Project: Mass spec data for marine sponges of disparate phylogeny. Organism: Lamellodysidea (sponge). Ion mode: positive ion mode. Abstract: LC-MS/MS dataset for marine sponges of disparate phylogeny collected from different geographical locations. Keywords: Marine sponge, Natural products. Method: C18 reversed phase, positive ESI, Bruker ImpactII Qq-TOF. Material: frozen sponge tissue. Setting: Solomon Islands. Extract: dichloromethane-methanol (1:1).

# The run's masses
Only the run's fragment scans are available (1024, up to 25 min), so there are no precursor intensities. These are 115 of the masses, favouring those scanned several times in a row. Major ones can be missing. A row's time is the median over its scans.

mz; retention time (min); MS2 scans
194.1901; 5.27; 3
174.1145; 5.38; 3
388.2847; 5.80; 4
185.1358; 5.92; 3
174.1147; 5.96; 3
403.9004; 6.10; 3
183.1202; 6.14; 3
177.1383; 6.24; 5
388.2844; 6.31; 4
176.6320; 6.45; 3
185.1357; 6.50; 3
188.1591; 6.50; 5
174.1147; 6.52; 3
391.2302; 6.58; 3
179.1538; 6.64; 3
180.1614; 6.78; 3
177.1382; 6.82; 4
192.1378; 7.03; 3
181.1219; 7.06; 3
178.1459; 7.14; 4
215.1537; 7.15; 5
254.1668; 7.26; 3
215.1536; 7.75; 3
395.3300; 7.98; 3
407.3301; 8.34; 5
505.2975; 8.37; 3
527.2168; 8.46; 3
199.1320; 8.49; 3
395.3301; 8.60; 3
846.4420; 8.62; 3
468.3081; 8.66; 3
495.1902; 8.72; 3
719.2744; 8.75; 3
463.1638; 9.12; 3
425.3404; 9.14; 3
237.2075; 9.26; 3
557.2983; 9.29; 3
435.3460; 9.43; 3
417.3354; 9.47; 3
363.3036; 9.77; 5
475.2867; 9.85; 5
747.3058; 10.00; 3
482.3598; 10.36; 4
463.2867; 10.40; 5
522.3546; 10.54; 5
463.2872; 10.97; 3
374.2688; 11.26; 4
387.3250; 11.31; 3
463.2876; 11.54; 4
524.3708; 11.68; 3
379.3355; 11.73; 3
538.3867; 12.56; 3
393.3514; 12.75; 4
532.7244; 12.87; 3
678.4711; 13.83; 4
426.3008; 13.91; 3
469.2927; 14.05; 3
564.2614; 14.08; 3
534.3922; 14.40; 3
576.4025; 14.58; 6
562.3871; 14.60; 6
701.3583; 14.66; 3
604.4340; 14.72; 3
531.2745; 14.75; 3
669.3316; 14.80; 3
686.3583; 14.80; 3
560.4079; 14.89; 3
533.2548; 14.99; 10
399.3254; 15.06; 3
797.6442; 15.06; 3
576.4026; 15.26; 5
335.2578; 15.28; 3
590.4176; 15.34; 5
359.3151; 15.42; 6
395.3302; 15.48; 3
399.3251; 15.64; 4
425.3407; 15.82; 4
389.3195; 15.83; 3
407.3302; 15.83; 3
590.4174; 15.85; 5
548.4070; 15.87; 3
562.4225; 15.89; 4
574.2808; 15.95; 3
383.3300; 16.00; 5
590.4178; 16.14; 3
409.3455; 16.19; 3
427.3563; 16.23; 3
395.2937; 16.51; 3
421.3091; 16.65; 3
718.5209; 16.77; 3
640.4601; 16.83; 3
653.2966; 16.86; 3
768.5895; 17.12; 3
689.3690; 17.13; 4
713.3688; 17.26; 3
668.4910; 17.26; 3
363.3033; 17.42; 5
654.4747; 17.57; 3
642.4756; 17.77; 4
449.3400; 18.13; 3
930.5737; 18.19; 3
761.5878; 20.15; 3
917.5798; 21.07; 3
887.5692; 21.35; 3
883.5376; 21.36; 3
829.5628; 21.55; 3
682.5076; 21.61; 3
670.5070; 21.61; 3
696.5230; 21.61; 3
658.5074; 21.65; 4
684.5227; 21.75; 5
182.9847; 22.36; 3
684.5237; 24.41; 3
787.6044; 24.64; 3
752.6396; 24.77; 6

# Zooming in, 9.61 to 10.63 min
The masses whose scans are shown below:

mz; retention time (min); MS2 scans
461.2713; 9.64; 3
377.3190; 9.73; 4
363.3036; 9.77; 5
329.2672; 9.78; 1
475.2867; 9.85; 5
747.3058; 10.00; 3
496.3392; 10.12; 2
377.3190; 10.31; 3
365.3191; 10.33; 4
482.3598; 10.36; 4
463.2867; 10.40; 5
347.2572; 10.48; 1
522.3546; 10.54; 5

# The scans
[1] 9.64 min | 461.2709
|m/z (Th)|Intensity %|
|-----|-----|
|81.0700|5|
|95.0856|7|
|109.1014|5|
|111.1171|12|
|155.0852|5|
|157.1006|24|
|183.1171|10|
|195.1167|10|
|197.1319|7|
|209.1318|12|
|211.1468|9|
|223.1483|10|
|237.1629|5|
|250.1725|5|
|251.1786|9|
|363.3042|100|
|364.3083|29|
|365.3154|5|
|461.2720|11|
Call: Low-mass fragments fit 157.1006 C12H13+, 111.1171 C8H15+, 109.1014 C8H13+, 95.0856 C7H11+. No confident formula. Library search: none.

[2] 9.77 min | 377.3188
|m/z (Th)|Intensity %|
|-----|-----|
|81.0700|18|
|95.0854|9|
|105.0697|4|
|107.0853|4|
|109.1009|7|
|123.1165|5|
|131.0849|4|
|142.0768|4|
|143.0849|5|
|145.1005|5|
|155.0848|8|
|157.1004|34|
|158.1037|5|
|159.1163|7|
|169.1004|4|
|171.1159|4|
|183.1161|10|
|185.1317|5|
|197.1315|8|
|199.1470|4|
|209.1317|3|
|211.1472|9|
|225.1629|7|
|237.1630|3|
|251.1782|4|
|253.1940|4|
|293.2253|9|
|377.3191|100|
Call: The ion is C28H41+.
Assigned peaks:
- 81.0700 C6H9+
- 95.0854 C7H11+
- 105.0697 C8H9+
- 107.0853 C8H11+
- 109.1009 C8H13+
- 123.1165 C9H15+
- 131.0849 C10H11+
- 142.0768 C11H10+•
- 143.0849 C11H11+
- 145.1005 C11H13+
- 155.0848 C12H11+
- 157.1004 C12H13+
- 159.1163 C12H15+
- 169.1004 C13H13+
- 171.1159 C13H15+
- 183.1161 C14H15+
- 185.1317 C14H17+
- 197.1315 C15H17+
- 199.1470 C15H19+
- 209.1317 C16H17+
- 211.1472 C16H19+
- 225.1629 C17H21+
- 237.1630 C18H21+
- 251.1782 C19H23+
- 253.1940 C19H25+
- 293.2253 C22H29+ (loss of C6H12)
- 377.3191 C28H41+ (precursor)

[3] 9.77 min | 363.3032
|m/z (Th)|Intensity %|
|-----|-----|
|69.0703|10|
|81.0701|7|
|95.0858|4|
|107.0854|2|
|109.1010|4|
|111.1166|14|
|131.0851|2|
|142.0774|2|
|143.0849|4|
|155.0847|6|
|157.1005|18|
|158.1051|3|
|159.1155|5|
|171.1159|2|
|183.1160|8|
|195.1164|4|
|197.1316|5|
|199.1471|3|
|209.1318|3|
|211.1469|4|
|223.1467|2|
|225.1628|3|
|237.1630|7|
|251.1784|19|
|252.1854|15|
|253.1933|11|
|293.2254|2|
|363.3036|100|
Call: The ion is C27H39+. Likely class: Steroids and steroid derivatives.
Assigned peaks:
- 69.0703 C5H9+
- 81.0701 C6H9+
- 95.0858 C7H11+
- 107.0854 C8H11+
- 109.1010 C8H13+
- 111.1166 C8H15+
- 131.0851 C10H11+
- 142.0774 C11H10+•
- 143.0849 C11H11+
- 155.0847 C12H11+
- 157.1005 C12H13+
- 171.1159 C13H15+
- 183.1160 C14H15+
- 195.1164 C15H15+
- 197.1316 C15H17+
- 199.1471 C15H19+
- 209.1318 C16H17+
- 211.1469 C16H19+
- 223.1467 C17H19+
- 225.1628 C17H21+
- 237.1630 C18H21+
- 251.1784 C19H23+
- 293.2254 C22H29+ (loss of C5H10)
- 363.3036 C27H39+ (precursor)

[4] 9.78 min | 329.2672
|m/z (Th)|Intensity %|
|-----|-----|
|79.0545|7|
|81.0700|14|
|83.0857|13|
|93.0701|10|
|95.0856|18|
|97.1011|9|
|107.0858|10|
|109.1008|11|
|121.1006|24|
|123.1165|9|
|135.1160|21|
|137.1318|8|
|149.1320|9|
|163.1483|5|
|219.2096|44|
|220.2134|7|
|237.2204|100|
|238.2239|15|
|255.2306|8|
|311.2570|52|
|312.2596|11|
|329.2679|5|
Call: The ion is C19H37O4+.
Assigned peaks:
- 79.0545 C6H7+
- 81.0700 C6H9+
- 83.0857 C6H11+
- 93.0701 C7H9+
- 95.0856 C7H11+
- 97.1011 C7H13+
- 107.0858 C8H11+
- 109.1008 C8H13+
- 121.1006 C9H13+
- 123.1165 C9H15+
- 135.1160 C10H15+
- 137.1318 C10H17+
- 149.1320 C11H17+
- 163.1483 C12H19+
- 219.2096 C16H27+
- 237.2204 C16H29O+ (loss of C3H8O3)
- 255.2306 C16H31O2+ (loss of C3H6O2)
- 311.2570 C19H35O3+ (loss of H2O)
- 329.2679 C19H37O4+ (precursor)

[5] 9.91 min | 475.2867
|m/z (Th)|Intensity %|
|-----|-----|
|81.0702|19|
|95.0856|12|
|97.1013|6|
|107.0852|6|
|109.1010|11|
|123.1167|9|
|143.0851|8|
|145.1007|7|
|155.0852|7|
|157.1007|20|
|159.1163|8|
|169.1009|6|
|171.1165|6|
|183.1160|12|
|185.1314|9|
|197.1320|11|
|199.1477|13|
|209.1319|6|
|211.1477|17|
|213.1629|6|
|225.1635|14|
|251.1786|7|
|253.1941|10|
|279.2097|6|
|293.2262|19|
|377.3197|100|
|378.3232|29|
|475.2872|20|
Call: Formula candidates: C28H43O4S+, score 0.76. Under C28H43O4S+: peaks explained: 377.3197 C28H41+, 293.2262 C22H29+, 279.2097 C21H27+, 253.1941 C19H25+, 251.1786 C19H23+, 225.1635 C17H21+, 213.1629 C16H21+, 211.1477 C16H19+, 209.1319 C16H17+, 199.1477 C15H19+, 197.1320 C15H17+, 185.1314 C14H17+, 183.1160 C14H15+, 171.1165 C13H15+, 169.1009 C13H13+, 159.1163 C12H15+, 157.1007 C12H13+, 155.0852 C12H11+, 145.1007 C11H13+, 143.0851 C11H11+, 123.1167 C9H15+, 109.1010 C8H13+, 107.0852 C8H11+, 97.1013 C7H13+, 95.0856 C7H11+, 81.0702 C6H9+. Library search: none.

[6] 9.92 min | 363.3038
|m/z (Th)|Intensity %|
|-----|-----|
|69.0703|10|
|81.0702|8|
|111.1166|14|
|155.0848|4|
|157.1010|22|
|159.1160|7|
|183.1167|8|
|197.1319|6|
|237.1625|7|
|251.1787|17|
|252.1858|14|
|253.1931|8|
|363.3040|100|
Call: The ion is C27H39+. Likely class: Steroids and steroid derivatives.
Assigned peaks:
- 69.0703 C5H9+
- 81.0702 C6H9+
- 111.1166 C8H15+
- 155.0848 C12H11+
- 157.1010 C12H13+
- 159.1160 C12H15+
- 183.1167 C14H15+
- 197.1319 C15H17+
- 237.1625 C18H21+
- 251.1787 C19H23+
- 252.1858 C19H24+•
- 363.3040 C27H39+ (precursor)

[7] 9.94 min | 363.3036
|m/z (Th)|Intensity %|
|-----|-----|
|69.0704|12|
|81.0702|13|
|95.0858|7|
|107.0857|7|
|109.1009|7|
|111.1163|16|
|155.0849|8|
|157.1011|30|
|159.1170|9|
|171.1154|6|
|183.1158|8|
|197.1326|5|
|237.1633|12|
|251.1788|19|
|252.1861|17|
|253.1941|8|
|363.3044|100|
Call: The ion is C27H39+.
Assigned peaks:
- 69.0704 C5H9+
- 81.0702 C6H9+
- 95.0858 C7H11+
- 107.0857 C8H11+
- 109.1009 C8H13+
- 111.1163 C8H15+
- 155.0849 C12H11+
- 157.1011 C12H13+
- 159.1170 C12H15+
- 183.1158 C14H15+
- 197.1326 C15H17+
- 237.1633 C18H21+
- 251.1788 C19H23+
- 252.1861 C19H24+•
- 253.1941 C19H25+
- 363.3044 C27H39+ (precursor)

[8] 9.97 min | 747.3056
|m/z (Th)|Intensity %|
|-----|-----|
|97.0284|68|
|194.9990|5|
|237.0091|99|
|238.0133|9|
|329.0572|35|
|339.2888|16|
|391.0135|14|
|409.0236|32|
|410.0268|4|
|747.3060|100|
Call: Formula only (level 4): ion C28H52N4O17P+; adduct uncertain.
Assigned peaks:
- 97.0284 C5H5O2+
- 747.3060 C28H52N4O17P+ (precursor)

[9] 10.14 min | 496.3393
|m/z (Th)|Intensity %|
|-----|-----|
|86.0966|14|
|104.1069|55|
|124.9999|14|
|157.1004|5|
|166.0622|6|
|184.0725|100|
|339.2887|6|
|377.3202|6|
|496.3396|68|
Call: [M+H]+ of LPC 16:0, C24H50NO7P (rule-based lipid annotation). Branching and the place of the chain on the backbone are not determined.
Assigned peaks:
- 86.0966 C5H12N+
- 104.1069 C5H14NO+
- 124.9999 C2H6O4P+
- 157.1004 C12H13+
- 166.0622 C5H13NO3P+
- 184.0725 C5H15NO4P+
- 339.2887 C21H39O3+
- 496.3396 C24H51NO7P+ (precursor)

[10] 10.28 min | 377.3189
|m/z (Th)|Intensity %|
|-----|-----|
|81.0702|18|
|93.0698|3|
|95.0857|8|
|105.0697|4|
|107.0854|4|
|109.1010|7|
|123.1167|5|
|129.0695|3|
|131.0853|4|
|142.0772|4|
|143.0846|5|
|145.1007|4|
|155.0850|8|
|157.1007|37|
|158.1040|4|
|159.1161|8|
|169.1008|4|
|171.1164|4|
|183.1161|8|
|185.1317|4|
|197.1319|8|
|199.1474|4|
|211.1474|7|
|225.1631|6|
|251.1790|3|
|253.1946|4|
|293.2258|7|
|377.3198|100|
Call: The ion is C28H41+.
Assigned peaks:
- 81.0702 C6H9+
- 93.0698 C7H9+
- 95.0857 C7H11+
- 105.0697 C8H9+
- 107.0854 C8H11+
- 109.1010 C8H13+
- 123.1167 C9H15+
- 129.0695 C10H9+
- 131.0853 C10H11+
- 142.0772 C11H10+•
- 143.0846 C11H11+
- 145.1007 C11H13+
- 155.0850 C12H11+
- 157.1007 C12H13+
- 159.1161 C12H15+
- 169.1008 C13H13+
- 171.1164 C13H15+
- 183.1161 C14H15+
- 185.1317 C14H17+
- 197.1319 C15H17+
- 199.1474 C15H19+
- 211.1474 C16H19+
- 225.1631 C17H21+
- 251.1790 C19H23+
- 253.1946 C19H25+
- 293.2258 C22H29+ (loss of C6H12)
- 377.3198 C28H41+ (precursor)

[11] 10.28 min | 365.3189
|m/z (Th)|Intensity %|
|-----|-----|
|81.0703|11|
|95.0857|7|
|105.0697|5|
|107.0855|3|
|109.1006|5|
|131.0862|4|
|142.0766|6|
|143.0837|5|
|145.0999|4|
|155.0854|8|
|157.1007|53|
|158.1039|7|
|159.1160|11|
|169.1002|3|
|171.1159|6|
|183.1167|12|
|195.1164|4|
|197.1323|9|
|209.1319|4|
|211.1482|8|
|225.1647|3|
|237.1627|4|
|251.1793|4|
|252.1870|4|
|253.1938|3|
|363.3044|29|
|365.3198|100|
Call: The ion is C27H41+.
Assigned peaks:
- 81.0703 C6H9+
- 95.0857 C7H11+
- 105.0697 C8H9+
- 107.0855 C8H11+
- 109.1006 C8H13+
- 131.0862 C10H11+
- 142.0766 C11H10+•
- 155.0854 C12H11+
- 157.1007 C12H13+
- 159.1160 C12H15+
- 169.1002 C13H13+
- 171.1159 C13H15+
- 183.1167 C14H15+
- 195.1164 C15H15+
- 197.1323 C15H17+
- 209.1319 C16H17+
- 211.1482 C16H19+
- 225.1647 C17H21+
- 237.1627 C18H21+
- 251.1793 C19H23+
- 253.1938 C19H25+
- 365.3198 C27H41+ (precursor)

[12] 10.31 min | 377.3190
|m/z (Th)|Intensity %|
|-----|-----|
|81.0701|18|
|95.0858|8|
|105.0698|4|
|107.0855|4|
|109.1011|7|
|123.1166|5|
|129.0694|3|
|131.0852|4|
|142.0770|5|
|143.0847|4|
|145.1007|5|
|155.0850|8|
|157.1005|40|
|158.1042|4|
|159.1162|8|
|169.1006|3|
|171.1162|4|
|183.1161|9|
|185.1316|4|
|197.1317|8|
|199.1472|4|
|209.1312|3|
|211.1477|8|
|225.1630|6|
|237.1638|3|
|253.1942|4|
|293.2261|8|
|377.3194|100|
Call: The ion is C28H41+.
Assigned peaks:
- 81.0701 C6H9+
- 95.0858 C7H11+
- 105.0698 C8H9+
- 107.0855 C8H11+
- 109.1011 C8H13+
- 123.1166 C9H15+
- 129.0694 C10H9+
- 131.0852 C10H11+
- 142.0770 C11H10+•
- 143.0847 C11H11+
- 145.1007 C11H13+
- 155.0850 C12H11+
- 157.1005 C12H13+
- 159.1162 C12H15+
- 169.1006 C13H13+
- 171.1162 C13H15+
- 183.1161 C14H15+
- 185.1316 C14H17+
- 197.1317 C15H17+
- 199.1472 C15H19+
- 209.1312 C16H17+
- 211.1477 C16H19+
- 225.1630 C17H21+
- 237.1638 C18H21+
- 253.1942 C19H25+
- 293.2261 C22H29+ (loss of C6H12)
- 377.3194 C28H41+ (precursor)

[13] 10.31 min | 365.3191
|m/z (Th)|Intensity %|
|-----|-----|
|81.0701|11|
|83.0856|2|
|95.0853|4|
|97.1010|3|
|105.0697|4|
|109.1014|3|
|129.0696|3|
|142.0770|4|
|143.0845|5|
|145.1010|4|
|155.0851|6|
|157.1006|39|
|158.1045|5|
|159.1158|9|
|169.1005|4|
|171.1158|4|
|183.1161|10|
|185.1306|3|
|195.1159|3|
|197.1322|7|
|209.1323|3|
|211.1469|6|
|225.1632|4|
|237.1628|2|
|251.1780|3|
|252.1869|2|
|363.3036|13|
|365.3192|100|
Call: The ion is C27H41+.
Assigned peaks:
- 81.0701 C6H9+
- 83.0856 C6H11+
- 95.0853 C7H11+
- 97.1010 C7H13+
- 105.0697 C8H9+
- 109.1014 C8H13+
- 129.0696 C10H9+
- 142.0770 C11H10+•
- 143.0845 C11H11+
- 145.1010 C11H13+
- 155.0851 C12H11+
- 157.1006 C12H13+
- 159.1158 C12H15+
- 169.1005 C13H13+
- 171.1158 C13H15+
- 183.1161 C14H15+
- 195.1159 C15H15+
- 197.1322 C15H17+
- 209.1323 C16H17+
- 211.1469 C16H19+
- 225.1632 C17H21+
- 237.1628 C18H21+
- 251.1780 C19H23+
- 365.3192 C27H41+ (precursor)

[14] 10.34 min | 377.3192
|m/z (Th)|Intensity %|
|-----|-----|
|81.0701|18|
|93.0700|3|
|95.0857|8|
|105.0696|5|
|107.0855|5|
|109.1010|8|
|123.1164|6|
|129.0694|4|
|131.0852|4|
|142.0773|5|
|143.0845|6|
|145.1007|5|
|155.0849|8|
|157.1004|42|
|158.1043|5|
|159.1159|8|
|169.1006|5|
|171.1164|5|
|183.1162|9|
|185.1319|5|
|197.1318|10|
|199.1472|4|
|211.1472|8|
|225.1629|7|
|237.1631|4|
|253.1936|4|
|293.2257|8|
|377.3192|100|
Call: The ion is C28H41+.
Assigned peaks:
- 81.0701 C6H9+
- 93.0700 C7H9+
- 95.0857 C7H11+
- 105.0696 C8H9+
- 107.0855 C8H11+
- 109.1010 C8H13+
- 123.1164 C9H15+
- 129.0694 C10H9+
- 131.0852 C10H11+
- 142.0773 C11H10+•
- 143.0845 C11H11+
- 145.1007 C11H13+
- 155.0849 C12H11+
- 157.1004 C12H13+
- 159.1159 C12H15+
- 169.1006 C13H13+
- 171.1164 C13H15+
- 183.1162 C14H15+
- 185.1319 C14H17+
- 197.1318 C15H17+
- 199.1472 C15H19+
- 211.1472 C16H19+
- 225.1629 C17H21+
- 237.1631 C18H21+
- 253.1936 C19H25+
- 293.2257 C22H29+ (loss of C6H12)
- 377.3192 C28H41+ (precursor)

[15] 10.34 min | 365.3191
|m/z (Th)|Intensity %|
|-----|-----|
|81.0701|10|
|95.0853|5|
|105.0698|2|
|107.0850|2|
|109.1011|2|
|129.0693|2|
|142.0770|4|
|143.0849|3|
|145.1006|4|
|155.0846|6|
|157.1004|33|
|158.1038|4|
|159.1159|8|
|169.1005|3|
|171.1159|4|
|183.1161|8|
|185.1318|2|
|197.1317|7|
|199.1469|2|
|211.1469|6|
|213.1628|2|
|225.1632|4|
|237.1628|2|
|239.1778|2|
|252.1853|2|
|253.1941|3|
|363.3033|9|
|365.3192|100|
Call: The ion is C27H41+.
Assigned peaks:
- 81.0701 C6H9+
- 95.0853 C7H11+
- 105.0698 C8H9+
- 107.0850 C8H11+
- 109.1011 C8H13+
- 129.0693 C10H9+
- 142.0770 C11H10+•
- 143.0849 C11H11+
- 145.1006 C11H13+
- 155.0846 C12H11+
- 157.1004 C12H13+
- 159.1159 C12H15+
- 169.1005 C13H13+
- 171.1159 C13H15+
- 183.1161 C14H15+
- 185.1318 C14H17+
- 197.1317 C15H17+
- 199.1469 C15H19+
- 211.1469 C16H19+
- 213.1628 C16H21+
- 225.1632 C17H21+
- 237.1628 C18H21+
- 239.1778 C18H23+
- 253.1941 C19H25+
- 365.3192 C27H41+ (precursor)

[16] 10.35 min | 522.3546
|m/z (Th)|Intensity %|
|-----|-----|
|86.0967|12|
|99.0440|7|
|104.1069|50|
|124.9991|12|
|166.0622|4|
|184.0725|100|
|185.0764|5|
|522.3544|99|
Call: Lipid: LPC 18:1 (C26H52NO7P, [M+H]+). The chain is known only by its carbons and double bonds.
Assigned peaks:
- 86.0967 C5H12N+
- 99.0440 C5H7O2+
- 104.1069 C5H14NO+
- 124.9991 C2H6O4P+
- 166.0622 C5H13NO3P+
- 184.0725 C5H15NO4P+
- 522.3544 C26H53NO7P+ (precursor)

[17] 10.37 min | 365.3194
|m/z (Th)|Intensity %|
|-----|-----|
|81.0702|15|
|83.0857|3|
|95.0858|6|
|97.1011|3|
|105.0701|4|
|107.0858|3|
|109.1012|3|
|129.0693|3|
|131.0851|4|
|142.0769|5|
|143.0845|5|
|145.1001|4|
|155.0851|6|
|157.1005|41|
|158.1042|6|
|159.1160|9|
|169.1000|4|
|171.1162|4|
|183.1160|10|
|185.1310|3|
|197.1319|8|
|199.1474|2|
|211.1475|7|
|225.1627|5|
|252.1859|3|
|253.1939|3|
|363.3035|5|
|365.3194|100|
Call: The ion is C27H41+.
Assigned peaks:
- 81.0702 C6H9+
- 83.0857 C6H11+
- 95.0858 C7H11+
- 97.1011 C7H13+
- 105.0701 C8H9+
- 107.0858 C8H11+
- 109.1012 C8H13+
- 129.0693 C10H9+
- 131.0851 C10H11+
- 142.0769 C11H10+•
- 143.0845 C11H11+
- 145.1001 C11H13+
- 155.0851 C12H11+
- 157.1005 C12H13+
- 159.1160 C12H15+
- 169.1000 C13H13+
- 171.1162 C13H15+
- 183.1160 C14H15+
- 197.1319 C15H17+
- 199.1474 C15H19+
- 211.1475 C16H19+
- 225.1627 C17H21+
- 253.1939 C19H25+
- 365.3194 C27H41+ (precursor)

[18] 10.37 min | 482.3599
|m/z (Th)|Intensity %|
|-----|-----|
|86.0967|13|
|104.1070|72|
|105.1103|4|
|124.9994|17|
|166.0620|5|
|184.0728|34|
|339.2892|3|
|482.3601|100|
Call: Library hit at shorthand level: LPC O-16:0 | C24H52NO6P | [M+H]+. Branching and the place of the chain on the backbone are not determined.
Assigned peaks:
- 86.0967 C5H12N+
- 104.1070 C5H14NO+
- 124.9994 C2H6O4P+
- 166.0620 C5H13NO3P+
- 184.0728 C5H15NO4P+
- 482.3601 C24H53NO6P+ (precursor)

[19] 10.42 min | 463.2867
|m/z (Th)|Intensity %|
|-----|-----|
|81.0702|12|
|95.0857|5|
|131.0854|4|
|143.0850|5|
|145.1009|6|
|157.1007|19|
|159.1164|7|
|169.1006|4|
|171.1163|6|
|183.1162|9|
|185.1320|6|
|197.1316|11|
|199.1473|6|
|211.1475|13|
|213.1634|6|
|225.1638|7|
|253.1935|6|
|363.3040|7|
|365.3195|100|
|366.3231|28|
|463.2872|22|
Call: Formula candidates: C27H43O4S+, score 0.78. Under C27H43O4S+: peaks explained: 365.3195 C27H41+, 363.3040 C27H39+, 253.1935 C19H25+, 225.1638 C17H21+, 213.1634 C16H21+, 211.1475 C16H19+, 199.1473 C15H19+, 197.1316 C15H17+, 185.1320 C14H17+, 183.1162 C14H15+, 171.1163 C13H15+, 169.1006 C13H13+, 159.1164 C12H15+, 157.1007 C12H13+, 145.1009 C11H13+, 143.0850 C11H11+, 131.0854 C10H11+, 95.0857 C7H11+, 81.0702 C6H9+. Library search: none.

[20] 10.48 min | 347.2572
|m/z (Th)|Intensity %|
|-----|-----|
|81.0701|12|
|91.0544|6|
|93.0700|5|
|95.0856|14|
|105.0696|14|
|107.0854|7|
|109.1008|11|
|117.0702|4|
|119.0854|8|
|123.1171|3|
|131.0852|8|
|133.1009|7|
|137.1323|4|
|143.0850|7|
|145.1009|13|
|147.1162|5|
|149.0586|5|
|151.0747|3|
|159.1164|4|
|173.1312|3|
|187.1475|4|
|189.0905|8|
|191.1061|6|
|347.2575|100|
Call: The ion is C22H35O3+.
Assigned peaks:
- 81.0701 C6H9+
- 91.0544 C7H7+
- 93.0700 C7H9+
- 95.0856 C7H11+
- 105.0696 C8H9+
- 107.0854 C8H11+
- 109.1008 C8H13+
- 117.0702 C9H9+
- 119.0854 C9H11+
- 123.1171 C9H15+
- 131.0852 C10H11+
- 133.1009 C10H13+
- 137.1323 C10H17+
- 143.0850 C11H11+
- 145.1009 C11H13+
- 147.1162 C11H15+
- 149.0586 C9H9O2+
- 151.0747 C9H11O2+
- 159.1164 C12H15+
- 187.1475 C14H19+
- 189.0905 C12H13O2+
- 191.1061 C12H15O2+
- 347.2575 C22H35O3+ (precursor)

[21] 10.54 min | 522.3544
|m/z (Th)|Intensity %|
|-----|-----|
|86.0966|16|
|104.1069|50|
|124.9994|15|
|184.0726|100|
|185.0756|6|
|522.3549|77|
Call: [M+H]+ of LPC 18:1, C26H52NO7P (rule-based lipid annotation). The chain is known only by its carbons and double bonds.
Assigned peaks:
- 86.0966 C5H12N+
- 104.1069 C5H14NO+
- 124.9994 C2H6O4P+
- 184.0726 C5H15NO4P+
- 522.3549 C26H53NO7P+ (precursor)

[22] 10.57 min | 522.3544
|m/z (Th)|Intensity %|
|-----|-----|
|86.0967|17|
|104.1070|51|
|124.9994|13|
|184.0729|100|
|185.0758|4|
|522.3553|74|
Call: [M+H]+ of LPC 18:1, C26H52NO7P (rule-based lipid annotation).
Assigned peaks:
- 86.0967 C5H12N+
- 104.1070 C5H14NO+
- 124.9994 C2H6O4P+
- 184.0729 C5H15NO4P+
- 522.3553 C26H53NO7P+ (precursor)

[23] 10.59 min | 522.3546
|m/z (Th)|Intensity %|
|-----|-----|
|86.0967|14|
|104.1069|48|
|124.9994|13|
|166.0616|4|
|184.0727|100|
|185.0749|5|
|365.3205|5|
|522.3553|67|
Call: Fragments are those of a lysophosphatidylcholine. Mass fits LPC 18:1, C26H52NO7P, as [M+H]+. The chain is known only by its carbons and double bonds.
Assigned peaks:
- 86.0967 C5H12N+
- 104.1069 C5H14NO+
- 124.9994 C2H6O4P+
- 184.0727 C5H15NO4P+
- 522.3553 C26H53NO7P+ (precursor)

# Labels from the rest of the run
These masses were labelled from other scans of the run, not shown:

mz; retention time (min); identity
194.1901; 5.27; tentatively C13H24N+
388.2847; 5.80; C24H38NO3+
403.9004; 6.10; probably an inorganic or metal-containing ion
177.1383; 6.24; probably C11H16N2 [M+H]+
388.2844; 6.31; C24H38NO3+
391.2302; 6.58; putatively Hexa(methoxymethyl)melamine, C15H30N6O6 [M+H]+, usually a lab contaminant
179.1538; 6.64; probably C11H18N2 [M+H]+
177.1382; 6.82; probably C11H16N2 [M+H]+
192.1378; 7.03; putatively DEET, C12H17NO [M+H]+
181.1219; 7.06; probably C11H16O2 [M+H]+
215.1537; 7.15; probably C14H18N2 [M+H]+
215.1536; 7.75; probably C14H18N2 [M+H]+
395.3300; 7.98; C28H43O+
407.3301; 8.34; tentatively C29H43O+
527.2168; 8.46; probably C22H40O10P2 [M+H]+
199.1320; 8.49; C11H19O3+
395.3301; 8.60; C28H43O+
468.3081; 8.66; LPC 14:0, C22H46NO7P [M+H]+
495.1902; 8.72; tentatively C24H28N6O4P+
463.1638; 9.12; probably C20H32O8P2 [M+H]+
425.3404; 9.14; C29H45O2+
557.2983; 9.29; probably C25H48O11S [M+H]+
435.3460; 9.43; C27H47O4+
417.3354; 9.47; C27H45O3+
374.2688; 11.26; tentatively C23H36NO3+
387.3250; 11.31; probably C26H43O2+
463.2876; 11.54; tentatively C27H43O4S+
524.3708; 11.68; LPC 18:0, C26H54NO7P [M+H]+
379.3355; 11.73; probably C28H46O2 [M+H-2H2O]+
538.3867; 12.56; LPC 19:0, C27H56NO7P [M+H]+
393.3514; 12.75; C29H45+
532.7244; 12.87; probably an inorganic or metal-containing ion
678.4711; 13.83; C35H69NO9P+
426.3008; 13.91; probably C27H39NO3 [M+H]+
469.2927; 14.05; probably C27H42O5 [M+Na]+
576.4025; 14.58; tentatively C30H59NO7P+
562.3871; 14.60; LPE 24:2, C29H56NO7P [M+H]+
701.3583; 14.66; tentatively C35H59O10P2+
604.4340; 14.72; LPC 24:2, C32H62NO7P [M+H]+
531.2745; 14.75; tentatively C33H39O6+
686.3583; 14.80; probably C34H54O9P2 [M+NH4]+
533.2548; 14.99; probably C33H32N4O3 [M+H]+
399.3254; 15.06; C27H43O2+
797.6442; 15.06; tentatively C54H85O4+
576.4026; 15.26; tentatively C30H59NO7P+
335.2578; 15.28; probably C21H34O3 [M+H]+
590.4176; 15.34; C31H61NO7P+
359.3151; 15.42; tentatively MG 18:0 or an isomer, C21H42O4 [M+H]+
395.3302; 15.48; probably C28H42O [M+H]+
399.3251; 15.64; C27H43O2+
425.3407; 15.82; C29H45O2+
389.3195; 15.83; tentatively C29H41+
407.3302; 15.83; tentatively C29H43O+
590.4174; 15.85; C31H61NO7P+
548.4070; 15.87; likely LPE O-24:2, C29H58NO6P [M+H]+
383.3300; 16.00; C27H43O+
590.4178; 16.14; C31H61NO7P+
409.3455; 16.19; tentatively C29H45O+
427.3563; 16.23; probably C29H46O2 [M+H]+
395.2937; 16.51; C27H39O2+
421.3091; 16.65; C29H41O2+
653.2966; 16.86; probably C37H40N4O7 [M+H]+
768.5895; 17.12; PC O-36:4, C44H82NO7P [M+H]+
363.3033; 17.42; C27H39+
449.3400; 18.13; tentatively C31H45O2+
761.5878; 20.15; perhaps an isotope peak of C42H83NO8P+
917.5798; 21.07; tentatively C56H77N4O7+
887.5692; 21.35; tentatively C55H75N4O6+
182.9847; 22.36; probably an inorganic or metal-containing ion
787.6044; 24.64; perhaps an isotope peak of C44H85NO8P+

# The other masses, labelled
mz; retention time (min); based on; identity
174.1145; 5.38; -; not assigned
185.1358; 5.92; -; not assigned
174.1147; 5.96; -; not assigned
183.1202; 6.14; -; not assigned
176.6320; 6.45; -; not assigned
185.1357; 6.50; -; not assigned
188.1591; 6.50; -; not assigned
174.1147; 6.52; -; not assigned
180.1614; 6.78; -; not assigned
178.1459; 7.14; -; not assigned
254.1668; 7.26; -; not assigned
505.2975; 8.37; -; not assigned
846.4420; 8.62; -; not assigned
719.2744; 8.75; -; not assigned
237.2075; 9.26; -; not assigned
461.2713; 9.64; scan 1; not assigned
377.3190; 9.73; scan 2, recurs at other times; C28H41+ (perhaps background, or a peak's tail)
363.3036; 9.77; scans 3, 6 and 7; C27H39+
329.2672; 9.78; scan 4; C19H37O4+
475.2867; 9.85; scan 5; not assigned
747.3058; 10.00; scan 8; C28H52N4O17P+
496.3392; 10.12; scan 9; LPC 16:0, C24H50NO7P [M+H]+
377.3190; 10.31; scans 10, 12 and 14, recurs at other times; C28H41+ (perhaps background, or a peak's tail)
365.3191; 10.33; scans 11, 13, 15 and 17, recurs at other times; C27H41+ (perhaps background, or a peak's tail)
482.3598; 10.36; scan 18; putatively LPC O-16:0, C24H52NO6P [M+H]+
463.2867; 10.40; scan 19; not assigned
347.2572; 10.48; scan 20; C22H35O3+
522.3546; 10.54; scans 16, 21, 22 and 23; LPC 18:1, C26H52NO7P [M+H]+
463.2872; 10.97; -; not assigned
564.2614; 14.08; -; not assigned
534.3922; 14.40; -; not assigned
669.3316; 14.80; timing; probably [M+H]+ of the molecule that gives 686.3583 (C34H54O9P2)
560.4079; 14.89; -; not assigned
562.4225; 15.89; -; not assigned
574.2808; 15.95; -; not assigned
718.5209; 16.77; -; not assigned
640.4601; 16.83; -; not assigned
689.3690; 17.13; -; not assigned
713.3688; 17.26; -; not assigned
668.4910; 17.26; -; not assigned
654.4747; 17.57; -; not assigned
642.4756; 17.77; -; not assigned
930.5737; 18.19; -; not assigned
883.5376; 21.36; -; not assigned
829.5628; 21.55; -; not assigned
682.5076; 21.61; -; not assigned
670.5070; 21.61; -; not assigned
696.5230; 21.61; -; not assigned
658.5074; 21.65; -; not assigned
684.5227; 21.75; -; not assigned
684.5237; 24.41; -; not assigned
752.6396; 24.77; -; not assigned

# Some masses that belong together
- At 14.80 min, 2 masses probably come from one molecule, C34H54O9P2: 686.3583 [M+NH4]+ and 669.3316 [M+H]+.